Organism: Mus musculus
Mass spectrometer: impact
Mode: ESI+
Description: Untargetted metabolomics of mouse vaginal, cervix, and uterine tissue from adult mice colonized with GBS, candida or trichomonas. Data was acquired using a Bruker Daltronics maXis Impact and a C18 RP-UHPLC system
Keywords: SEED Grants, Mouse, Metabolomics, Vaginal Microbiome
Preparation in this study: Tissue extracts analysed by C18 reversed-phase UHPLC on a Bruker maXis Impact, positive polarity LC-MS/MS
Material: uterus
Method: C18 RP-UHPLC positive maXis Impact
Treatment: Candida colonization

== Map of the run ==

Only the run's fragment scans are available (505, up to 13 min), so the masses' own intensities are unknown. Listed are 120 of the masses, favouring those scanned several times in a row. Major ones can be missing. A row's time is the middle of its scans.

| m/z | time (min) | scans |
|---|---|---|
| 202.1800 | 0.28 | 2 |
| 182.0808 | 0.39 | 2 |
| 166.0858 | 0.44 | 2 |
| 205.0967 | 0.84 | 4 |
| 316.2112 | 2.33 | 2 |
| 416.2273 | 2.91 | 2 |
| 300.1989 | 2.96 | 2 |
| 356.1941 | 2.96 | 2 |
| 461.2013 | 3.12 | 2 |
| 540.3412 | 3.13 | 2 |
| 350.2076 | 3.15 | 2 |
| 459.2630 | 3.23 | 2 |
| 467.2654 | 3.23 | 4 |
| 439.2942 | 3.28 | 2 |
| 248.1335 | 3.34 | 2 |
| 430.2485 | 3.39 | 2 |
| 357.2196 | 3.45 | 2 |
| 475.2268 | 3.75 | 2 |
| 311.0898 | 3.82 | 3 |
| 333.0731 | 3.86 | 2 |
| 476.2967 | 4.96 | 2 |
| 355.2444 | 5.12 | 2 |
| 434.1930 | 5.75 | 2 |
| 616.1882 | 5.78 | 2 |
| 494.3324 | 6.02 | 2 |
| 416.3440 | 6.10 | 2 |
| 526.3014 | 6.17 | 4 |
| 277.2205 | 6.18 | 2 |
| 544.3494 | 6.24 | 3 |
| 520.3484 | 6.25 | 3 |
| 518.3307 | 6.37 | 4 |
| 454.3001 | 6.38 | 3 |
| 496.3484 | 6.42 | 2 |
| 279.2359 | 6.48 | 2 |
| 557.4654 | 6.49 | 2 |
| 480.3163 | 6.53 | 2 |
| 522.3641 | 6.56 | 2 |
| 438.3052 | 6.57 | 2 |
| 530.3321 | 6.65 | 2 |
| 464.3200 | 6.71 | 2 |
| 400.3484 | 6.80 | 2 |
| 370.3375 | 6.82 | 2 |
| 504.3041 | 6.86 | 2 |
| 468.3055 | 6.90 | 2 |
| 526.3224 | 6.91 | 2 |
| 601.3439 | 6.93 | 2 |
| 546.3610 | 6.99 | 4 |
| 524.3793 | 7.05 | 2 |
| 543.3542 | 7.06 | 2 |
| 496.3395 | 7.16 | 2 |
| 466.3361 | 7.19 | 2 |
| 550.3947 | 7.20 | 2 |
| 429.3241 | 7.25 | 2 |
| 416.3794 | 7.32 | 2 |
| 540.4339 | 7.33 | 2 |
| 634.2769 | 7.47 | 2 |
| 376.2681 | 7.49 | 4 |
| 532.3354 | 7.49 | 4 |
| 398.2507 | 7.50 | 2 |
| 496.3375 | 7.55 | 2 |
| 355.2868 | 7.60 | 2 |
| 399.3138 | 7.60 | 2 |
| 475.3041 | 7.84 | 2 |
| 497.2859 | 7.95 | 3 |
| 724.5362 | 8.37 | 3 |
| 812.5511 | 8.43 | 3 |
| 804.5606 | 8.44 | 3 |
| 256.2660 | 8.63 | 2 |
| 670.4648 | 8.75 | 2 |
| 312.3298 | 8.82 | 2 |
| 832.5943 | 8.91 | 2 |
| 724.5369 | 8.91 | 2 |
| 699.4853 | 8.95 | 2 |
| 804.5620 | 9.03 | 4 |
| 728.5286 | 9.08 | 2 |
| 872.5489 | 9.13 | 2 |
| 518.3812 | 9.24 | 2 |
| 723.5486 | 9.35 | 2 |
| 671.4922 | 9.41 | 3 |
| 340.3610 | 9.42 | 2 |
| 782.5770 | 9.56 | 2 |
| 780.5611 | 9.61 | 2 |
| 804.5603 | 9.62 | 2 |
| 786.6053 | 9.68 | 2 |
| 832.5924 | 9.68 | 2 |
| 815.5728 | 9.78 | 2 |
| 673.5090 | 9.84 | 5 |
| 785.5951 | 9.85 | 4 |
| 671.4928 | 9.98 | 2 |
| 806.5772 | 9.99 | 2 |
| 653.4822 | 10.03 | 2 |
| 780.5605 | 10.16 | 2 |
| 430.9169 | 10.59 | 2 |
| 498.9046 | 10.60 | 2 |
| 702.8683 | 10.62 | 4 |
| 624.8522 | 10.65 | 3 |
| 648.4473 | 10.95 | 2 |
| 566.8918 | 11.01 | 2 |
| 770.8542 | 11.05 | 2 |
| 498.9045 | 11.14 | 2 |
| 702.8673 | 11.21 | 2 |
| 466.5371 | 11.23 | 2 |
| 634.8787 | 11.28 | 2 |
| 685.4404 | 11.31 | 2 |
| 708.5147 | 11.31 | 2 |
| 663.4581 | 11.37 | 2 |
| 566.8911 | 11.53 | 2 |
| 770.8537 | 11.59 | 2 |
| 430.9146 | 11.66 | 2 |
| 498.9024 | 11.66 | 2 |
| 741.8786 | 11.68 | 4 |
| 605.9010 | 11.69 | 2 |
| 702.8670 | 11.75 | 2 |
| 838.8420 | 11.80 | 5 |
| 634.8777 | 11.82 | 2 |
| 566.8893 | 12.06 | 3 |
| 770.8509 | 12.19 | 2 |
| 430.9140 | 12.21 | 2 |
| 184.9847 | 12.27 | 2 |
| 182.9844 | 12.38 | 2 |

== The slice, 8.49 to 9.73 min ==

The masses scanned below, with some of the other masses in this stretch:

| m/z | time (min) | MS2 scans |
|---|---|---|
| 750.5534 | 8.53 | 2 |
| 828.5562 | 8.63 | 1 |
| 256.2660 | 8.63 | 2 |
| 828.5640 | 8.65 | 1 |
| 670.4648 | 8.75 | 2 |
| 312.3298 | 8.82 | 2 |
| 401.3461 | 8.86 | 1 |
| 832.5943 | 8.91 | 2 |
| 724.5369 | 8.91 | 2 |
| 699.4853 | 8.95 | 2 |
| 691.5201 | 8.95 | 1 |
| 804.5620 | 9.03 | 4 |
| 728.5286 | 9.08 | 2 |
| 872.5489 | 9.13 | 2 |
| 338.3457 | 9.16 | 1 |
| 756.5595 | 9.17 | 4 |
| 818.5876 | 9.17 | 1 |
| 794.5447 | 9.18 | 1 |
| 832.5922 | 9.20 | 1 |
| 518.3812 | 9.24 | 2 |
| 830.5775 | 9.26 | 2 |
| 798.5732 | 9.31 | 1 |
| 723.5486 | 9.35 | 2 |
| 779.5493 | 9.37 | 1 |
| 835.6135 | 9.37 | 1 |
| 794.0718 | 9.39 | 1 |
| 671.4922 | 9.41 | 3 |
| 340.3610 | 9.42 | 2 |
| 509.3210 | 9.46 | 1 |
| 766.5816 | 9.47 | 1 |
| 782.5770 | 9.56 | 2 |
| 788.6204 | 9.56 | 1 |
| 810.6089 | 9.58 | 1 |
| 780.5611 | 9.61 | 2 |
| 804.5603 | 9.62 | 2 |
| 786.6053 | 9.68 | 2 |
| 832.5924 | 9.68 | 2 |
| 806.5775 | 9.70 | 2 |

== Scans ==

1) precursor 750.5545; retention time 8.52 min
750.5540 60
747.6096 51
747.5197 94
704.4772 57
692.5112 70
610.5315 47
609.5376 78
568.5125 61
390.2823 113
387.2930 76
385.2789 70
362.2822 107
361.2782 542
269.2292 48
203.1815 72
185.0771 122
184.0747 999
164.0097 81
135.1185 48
Best ion formula, uncertain: C42H77N3O6P+. (p = 0.59).
Peak formulas, by exact mass: 750.5540 C42H77N3O6P+ (precursor); 692.5112 C39H71N3O5P+ (C3H6O lost); 568.5125 C38H66NO2+; 390.2823 C27H36NO+

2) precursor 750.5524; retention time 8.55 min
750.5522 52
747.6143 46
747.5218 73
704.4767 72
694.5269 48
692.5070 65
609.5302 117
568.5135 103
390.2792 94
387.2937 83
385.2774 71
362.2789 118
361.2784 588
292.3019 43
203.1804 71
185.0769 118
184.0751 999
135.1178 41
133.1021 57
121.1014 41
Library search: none. No confident formula. Precursor loses C2H8NO4P to 609.5302. Low-mass fragments fit 133.1021 C10H13+.

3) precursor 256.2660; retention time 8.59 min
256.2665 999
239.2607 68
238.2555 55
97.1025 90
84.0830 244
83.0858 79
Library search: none. No confident formula. Precursor loses H2O to 238.2555.

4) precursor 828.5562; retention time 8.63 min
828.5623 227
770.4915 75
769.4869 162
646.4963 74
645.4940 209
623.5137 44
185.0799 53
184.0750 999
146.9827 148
Best ion formula, uncertain: C46H80NNaO8P+. (p = 0.89). Likely class: Glycerophospholipids.
Peak formulas, by exact mass: 828.5623 C46H80NNaO8P+ (precursor); 184.0750 C12H10NO+; 146.9827 C2H5NaO4P+

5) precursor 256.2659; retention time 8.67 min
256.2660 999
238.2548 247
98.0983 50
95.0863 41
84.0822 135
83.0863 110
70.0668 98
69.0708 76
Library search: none. No confident formula. Precursor loses H2O to 238.2548. Low-mass fragments fit 83.0863 C6H11+, 69.0708 C5H9+.

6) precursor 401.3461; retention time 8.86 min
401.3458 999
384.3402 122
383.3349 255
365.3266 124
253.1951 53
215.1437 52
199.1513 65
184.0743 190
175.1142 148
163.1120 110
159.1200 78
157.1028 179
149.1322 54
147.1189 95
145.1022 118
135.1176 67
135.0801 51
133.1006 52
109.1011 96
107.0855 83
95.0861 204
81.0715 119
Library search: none. No confident formula. Precursor loses H2O to 383.3349, 2 H2O to 365.3266. Low-mass fragments fit 149.1322 C11H17+, 145.1022 C11H13+, 135.1176 C10H15+, 109.1011 C8H13+, 107.0855 C8H11+, 95.0861 C7H11+.

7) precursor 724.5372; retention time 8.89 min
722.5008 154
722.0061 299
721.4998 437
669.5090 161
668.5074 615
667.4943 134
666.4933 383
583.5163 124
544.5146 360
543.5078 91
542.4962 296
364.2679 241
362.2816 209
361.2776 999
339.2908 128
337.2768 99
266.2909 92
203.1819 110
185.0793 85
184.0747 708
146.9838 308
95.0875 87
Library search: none. No confident formula. Precursor loses C2H8NO4P to 583.5163.

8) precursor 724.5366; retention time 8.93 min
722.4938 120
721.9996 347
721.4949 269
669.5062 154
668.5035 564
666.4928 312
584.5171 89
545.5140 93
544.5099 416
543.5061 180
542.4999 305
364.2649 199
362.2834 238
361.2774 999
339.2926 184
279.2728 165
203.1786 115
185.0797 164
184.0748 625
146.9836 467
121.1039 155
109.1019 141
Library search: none. No confident formula. Low-mass fragments fit 109.1019 C8H13+.

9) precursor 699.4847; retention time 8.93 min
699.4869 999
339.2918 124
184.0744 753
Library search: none. Formula candidates: C34H73N2O8P2+, score 0.08.

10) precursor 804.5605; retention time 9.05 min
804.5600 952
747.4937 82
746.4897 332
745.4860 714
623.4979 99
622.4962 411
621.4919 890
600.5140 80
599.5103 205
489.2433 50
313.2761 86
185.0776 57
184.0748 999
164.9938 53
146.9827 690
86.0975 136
Likely the lipid PC 38:7 (C46H78NO8P, [M+H]+). A better scan would help confirm this. (p = 0.80).
Peak formulas, by exact mass: 804.5600 C46H79NO8P+ (precursor); 745.4860 C43H70O8P+ (C3H9N lost); 489.2433 C27H38O6P+; 313.2761 C19H37O3+; 86.0975 C5H12N+

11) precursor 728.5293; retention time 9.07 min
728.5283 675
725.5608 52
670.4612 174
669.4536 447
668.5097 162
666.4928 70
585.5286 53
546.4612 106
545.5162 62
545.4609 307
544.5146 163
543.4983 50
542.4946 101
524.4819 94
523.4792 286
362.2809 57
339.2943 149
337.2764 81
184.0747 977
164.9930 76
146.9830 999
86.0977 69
The ion is C40H75NO8P+. (p = 0.91). Likely class: Glycerophospholipids.
Peak formulas, by exact mass: 728.5283 C40H75NO8P+ (precursor); 670.4612 C37H67O8P+•; 669.4536 C37H66O8P+ (C3H9N lost); 585.5286 C39H69O3+; 546.4612 C35H62O4+•; 542.4946 C36H64NO2+; 523.4792 C36H61NO+•; 362.2809 C19H41NO3P+; 339.2943 C24H37N+•; 86.0977 C5H12N+

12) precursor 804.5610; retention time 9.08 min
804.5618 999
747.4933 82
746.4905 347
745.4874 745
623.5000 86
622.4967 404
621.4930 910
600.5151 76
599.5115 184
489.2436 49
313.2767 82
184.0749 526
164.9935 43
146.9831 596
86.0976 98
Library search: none. No confident formula. Precursor loses C3H9N to 745.4874. Low-mass fragments fit 86.0976 C5H12N+.

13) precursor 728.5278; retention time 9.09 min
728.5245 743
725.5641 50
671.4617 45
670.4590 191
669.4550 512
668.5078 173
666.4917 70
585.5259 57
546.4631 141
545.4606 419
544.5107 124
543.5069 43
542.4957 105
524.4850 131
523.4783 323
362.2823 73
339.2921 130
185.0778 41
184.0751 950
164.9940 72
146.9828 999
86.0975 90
Best ion formula, uncertain: C40H75NO8P+. (p = 0.88). Likely class: Glycerophospholipids. A better scan would help confirm this.
Peak formulas, by exact mass: 728.5245 C40H75NO8P+ (precursor); 585.5259 C39H69O3+; 544.5107 C36H66NO2+; 542.4957 C36H64NO2+; 524.4850 C36H62NO+; 523.4783 C36H61NO+•; 184.0751 C12H10NO+; 164.9940 C4H6O5P+; 86.0975 C5H12N+

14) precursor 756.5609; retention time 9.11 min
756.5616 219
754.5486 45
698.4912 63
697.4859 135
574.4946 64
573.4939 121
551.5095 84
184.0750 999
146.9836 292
Likely formula C42H78NO8P ([M+H]+, ion C42H79NO8P+). (p = 0.89). Likely class: Glycerophospholipids.
Peak formulas, by exact mass: 756.5616 C42H79NO8P+ (precursor); 697.4859 C39H70O8P+ (C3H9N lost); 574.4946 C33H69NO4P+; 184.0750 C12H10NO+; 146.9836 C4H4O4P+

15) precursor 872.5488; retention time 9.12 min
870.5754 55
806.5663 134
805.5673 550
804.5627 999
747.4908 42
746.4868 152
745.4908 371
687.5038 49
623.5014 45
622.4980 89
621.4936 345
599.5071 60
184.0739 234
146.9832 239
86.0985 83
Best ion formula, uncertain: C47H80NNaO10P+. Another ion of the same compound would help confirm this.

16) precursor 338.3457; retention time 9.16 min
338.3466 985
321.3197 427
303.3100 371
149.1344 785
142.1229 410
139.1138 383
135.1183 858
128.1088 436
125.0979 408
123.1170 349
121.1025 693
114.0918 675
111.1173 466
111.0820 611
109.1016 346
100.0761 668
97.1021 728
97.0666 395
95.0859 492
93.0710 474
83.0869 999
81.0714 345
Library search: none. No confident formula. Precursor loses NH3 to 321.3197, H2O + NH3 to 303.3100. Low-mass fragments fit 123.1170 C9H15+, 111.1173 C8H15+, 109.1016 C8H13+, 97.1021 C7H13+, 95.0859 C7H11+, 93.0710 C7H9+.

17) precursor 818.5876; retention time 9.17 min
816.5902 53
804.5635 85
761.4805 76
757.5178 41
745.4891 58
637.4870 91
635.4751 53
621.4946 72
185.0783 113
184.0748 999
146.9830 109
Likely the lipid PC 36:2;O2 (C44H84NO10P, [M+H]+). (p = 0.72)

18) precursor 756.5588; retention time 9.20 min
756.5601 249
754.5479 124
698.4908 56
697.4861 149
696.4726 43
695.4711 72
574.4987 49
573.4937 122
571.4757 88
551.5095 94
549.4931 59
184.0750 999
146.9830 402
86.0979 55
Likely formula C42H78NO8P ([M+H]+, ion C42H79NO8P+). (p = 0.87). Likely class: Glycerophospholipids.
Peak formulas, by exact mass: 756.5601 C42H79NO8P+ (precursor); 697.4861 C39H70O8P+ (C3H9N lost); 184.0750 C12H10NO+

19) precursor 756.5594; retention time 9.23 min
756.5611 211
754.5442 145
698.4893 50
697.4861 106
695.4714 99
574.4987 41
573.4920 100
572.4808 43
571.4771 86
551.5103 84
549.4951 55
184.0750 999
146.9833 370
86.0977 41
Likely formula C42H78NO8P ([M+H]+, ion C42H79NO8P+). (p = 0.87). Likely class: Glycerophospholipids.
Peak formulas, by exact mass: 756.5611 C42H79NO8P+ (precursor); 697.4861 C39H70O8P+ (C3H9N lost); 184.0750 C12H10NO+; 146.9833 C4H4O4P+

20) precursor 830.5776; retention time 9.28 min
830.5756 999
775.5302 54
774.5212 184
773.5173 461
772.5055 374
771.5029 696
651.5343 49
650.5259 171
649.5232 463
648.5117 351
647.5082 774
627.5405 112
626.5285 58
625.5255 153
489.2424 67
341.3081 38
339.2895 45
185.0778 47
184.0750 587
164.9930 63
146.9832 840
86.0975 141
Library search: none. No confident formula. Precursor loses C3H9N to 771.5029. Low-mass fragments fit 86.0975 C5H12N+.

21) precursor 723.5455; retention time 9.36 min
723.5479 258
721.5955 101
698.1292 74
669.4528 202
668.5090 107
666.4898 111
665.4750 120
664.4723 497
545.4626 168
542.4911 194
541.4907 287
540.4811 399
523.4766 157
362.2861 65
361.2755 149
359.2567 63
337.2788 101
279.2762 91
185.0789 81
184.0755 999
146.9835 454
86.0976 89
Best ion formula, uncertain: C39H77N2NaO6P+. (p = 0.81). Likely class: Sphingolipids.
Peak formulas, by exact mass: 723.5479 C39H77N2NaO6P+ (precursor); 664.4723 C36H68NNaO6P+ (C3H9N lost); 545.4626 C32H62N2NaO3+; 540.4811 C36H62NO2+; 362.2861 C26H36N+; 279.2762 C16H36N2Na+; 184.0755 C12H10NO+; 146.9835 C4H4O4P+; 86.0976 C5H12N+

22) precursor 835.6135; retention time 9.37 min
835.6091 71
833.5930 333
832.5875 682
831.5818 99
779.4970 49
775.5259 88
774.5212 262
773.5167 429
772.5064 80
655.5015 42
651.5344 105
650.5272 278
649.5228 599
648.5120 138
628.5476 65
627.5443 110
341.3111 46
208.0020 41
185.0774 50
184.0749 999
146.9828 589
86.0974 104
Best ion formula, uncertain: C44H88N2O10P+. Another ion of the same compound would help confirm this.

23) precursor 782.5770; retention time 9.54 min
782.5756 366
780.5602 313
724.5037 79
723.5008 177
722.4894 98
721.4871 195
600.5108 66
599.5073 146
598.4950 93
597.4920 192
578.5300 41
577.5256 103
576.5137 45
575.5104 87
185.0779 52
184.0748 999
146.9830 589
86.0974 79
Best ion formula, uncertain: C44H81NO8P+. (p = 0.70). Likely class: Glycerophospholipids.
Peak formulas, by exact mass: 782.5756 C44H81NO8P+ (precursor); 723.5008 C41H72O8P+ (C3H9N lost); 577.5256 C40H67NO+•; 576.5137 C33H71NO4P+; 86.0974 C5H12N+

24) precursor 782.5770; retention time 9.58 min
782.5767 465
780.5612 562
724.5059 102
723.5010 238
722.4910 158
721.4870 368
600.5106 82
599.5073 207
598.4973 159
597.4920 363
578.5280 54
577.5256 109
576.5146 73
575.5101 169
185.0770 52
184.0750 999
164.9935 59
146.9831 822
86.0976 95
Best ion formula, uncertain: C44H81NO8P+. (p = 0.70). Likely class: Glycerophospholipids.
Peak formulas, by exact mass: 782.5767 C44H81NO8P+ (precursor); 723.5010 C41H72O8P+ (C3H9N lost); 577.5256 C40H67NO+•; 184.0750 C12H10NO+; 86.0976 C5H12N+

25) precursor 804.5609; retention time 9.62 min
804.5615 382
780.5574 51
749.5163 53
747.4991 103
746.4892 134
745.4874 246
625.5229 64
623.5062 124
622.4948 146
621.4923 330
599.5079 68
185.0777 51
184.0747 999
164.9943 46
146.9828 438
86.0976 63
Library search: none. No confident formula. Precursor loses C3H9N to 745.4874. Low-mass fragments fit 86.0976 C5H12N+.

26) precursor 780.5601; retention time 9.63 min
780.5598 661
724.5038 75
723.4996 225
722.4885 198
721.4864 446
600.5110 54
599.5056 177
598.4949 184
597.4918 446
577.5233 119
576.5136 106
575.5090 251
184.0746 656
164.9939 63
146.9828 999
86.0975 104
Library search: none. No confident formula. Precursor loses C3H9N to 721.4864. Low-mass fragments fit 86.0975 C5H12N+.

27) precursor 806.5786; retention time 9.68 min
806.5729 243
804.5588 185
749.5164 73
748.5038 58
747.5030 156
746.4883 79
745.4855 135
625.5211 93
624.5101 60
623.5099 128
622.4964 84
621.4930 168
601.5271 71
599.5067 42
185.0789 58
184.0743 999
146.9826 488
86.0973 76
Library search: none. No confident formula. Precursor loses C3H9N to 747.5030. Low-mass fragments fit 86.0973 C5H12N+.

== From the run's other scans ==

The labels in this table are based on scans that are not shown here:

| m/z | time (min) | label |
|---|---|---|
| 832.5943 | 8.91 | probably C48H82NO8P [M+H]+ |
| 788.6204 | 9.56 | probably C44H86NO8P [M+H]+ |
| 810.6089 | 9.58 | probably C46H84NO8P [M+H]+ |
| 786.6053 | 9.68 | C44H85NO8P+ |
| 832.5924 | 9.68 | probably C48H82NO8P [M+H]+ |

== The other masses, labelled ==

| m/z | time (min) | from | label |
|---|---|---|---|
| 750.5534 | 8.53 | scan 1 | tentatively C42H77N3O6P+ |
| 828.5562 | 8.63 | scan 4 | tentatively C46H80NNaO8P+ |
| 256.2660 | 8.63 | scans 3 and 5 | unassigned |
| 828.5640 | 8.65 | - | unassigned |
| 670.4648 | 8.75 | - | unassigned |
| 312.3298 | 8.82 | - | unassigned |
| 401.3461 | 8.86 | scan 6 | unassigned |
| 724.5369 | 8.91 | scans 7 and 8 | unassigned |
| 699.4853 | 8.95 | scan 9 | unassigned |
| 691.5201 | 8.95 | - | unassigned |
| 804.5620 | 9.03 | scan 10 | likely PC 38:7, C46H78NO8P [M+H]+ |
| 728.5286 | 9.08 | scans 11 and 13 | C40H75NO8P+ |
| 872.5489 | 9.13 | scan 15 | tentatively C47H80NNaO10P+ |
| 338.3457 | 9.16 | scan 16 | unassigned |
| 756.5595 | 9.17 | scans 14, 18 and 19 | probably C42H78NO8P [M+H]+ |
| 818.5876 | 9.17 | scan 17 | likely PC 36:2;O2, C44H84NO10P [M+H]+ |
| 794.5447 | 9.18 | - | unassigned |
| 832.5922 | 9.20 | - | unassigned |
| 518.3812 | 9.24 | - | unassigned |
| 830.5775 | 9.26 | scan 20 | unassigned |
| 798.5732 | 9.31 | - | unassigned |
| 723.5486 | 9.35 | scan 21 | tentatively C39H77N2NaO6P+ |
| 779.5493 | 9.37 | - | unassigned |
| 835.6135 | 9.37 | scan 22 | tentatively C44H88N2O10P+ |
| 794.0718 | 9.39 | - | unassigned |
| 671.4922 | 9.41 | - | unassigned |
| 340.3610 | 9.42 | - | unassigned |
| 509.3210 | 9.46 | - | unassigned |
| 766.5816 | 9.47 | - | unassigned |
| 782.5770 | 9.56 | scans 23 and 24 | tentatively C44H81NO8P+ |
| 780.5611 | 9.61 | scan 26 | unassigned |
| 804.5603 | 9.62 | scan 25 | unassigned |
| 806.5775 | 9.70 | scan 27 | unassigned |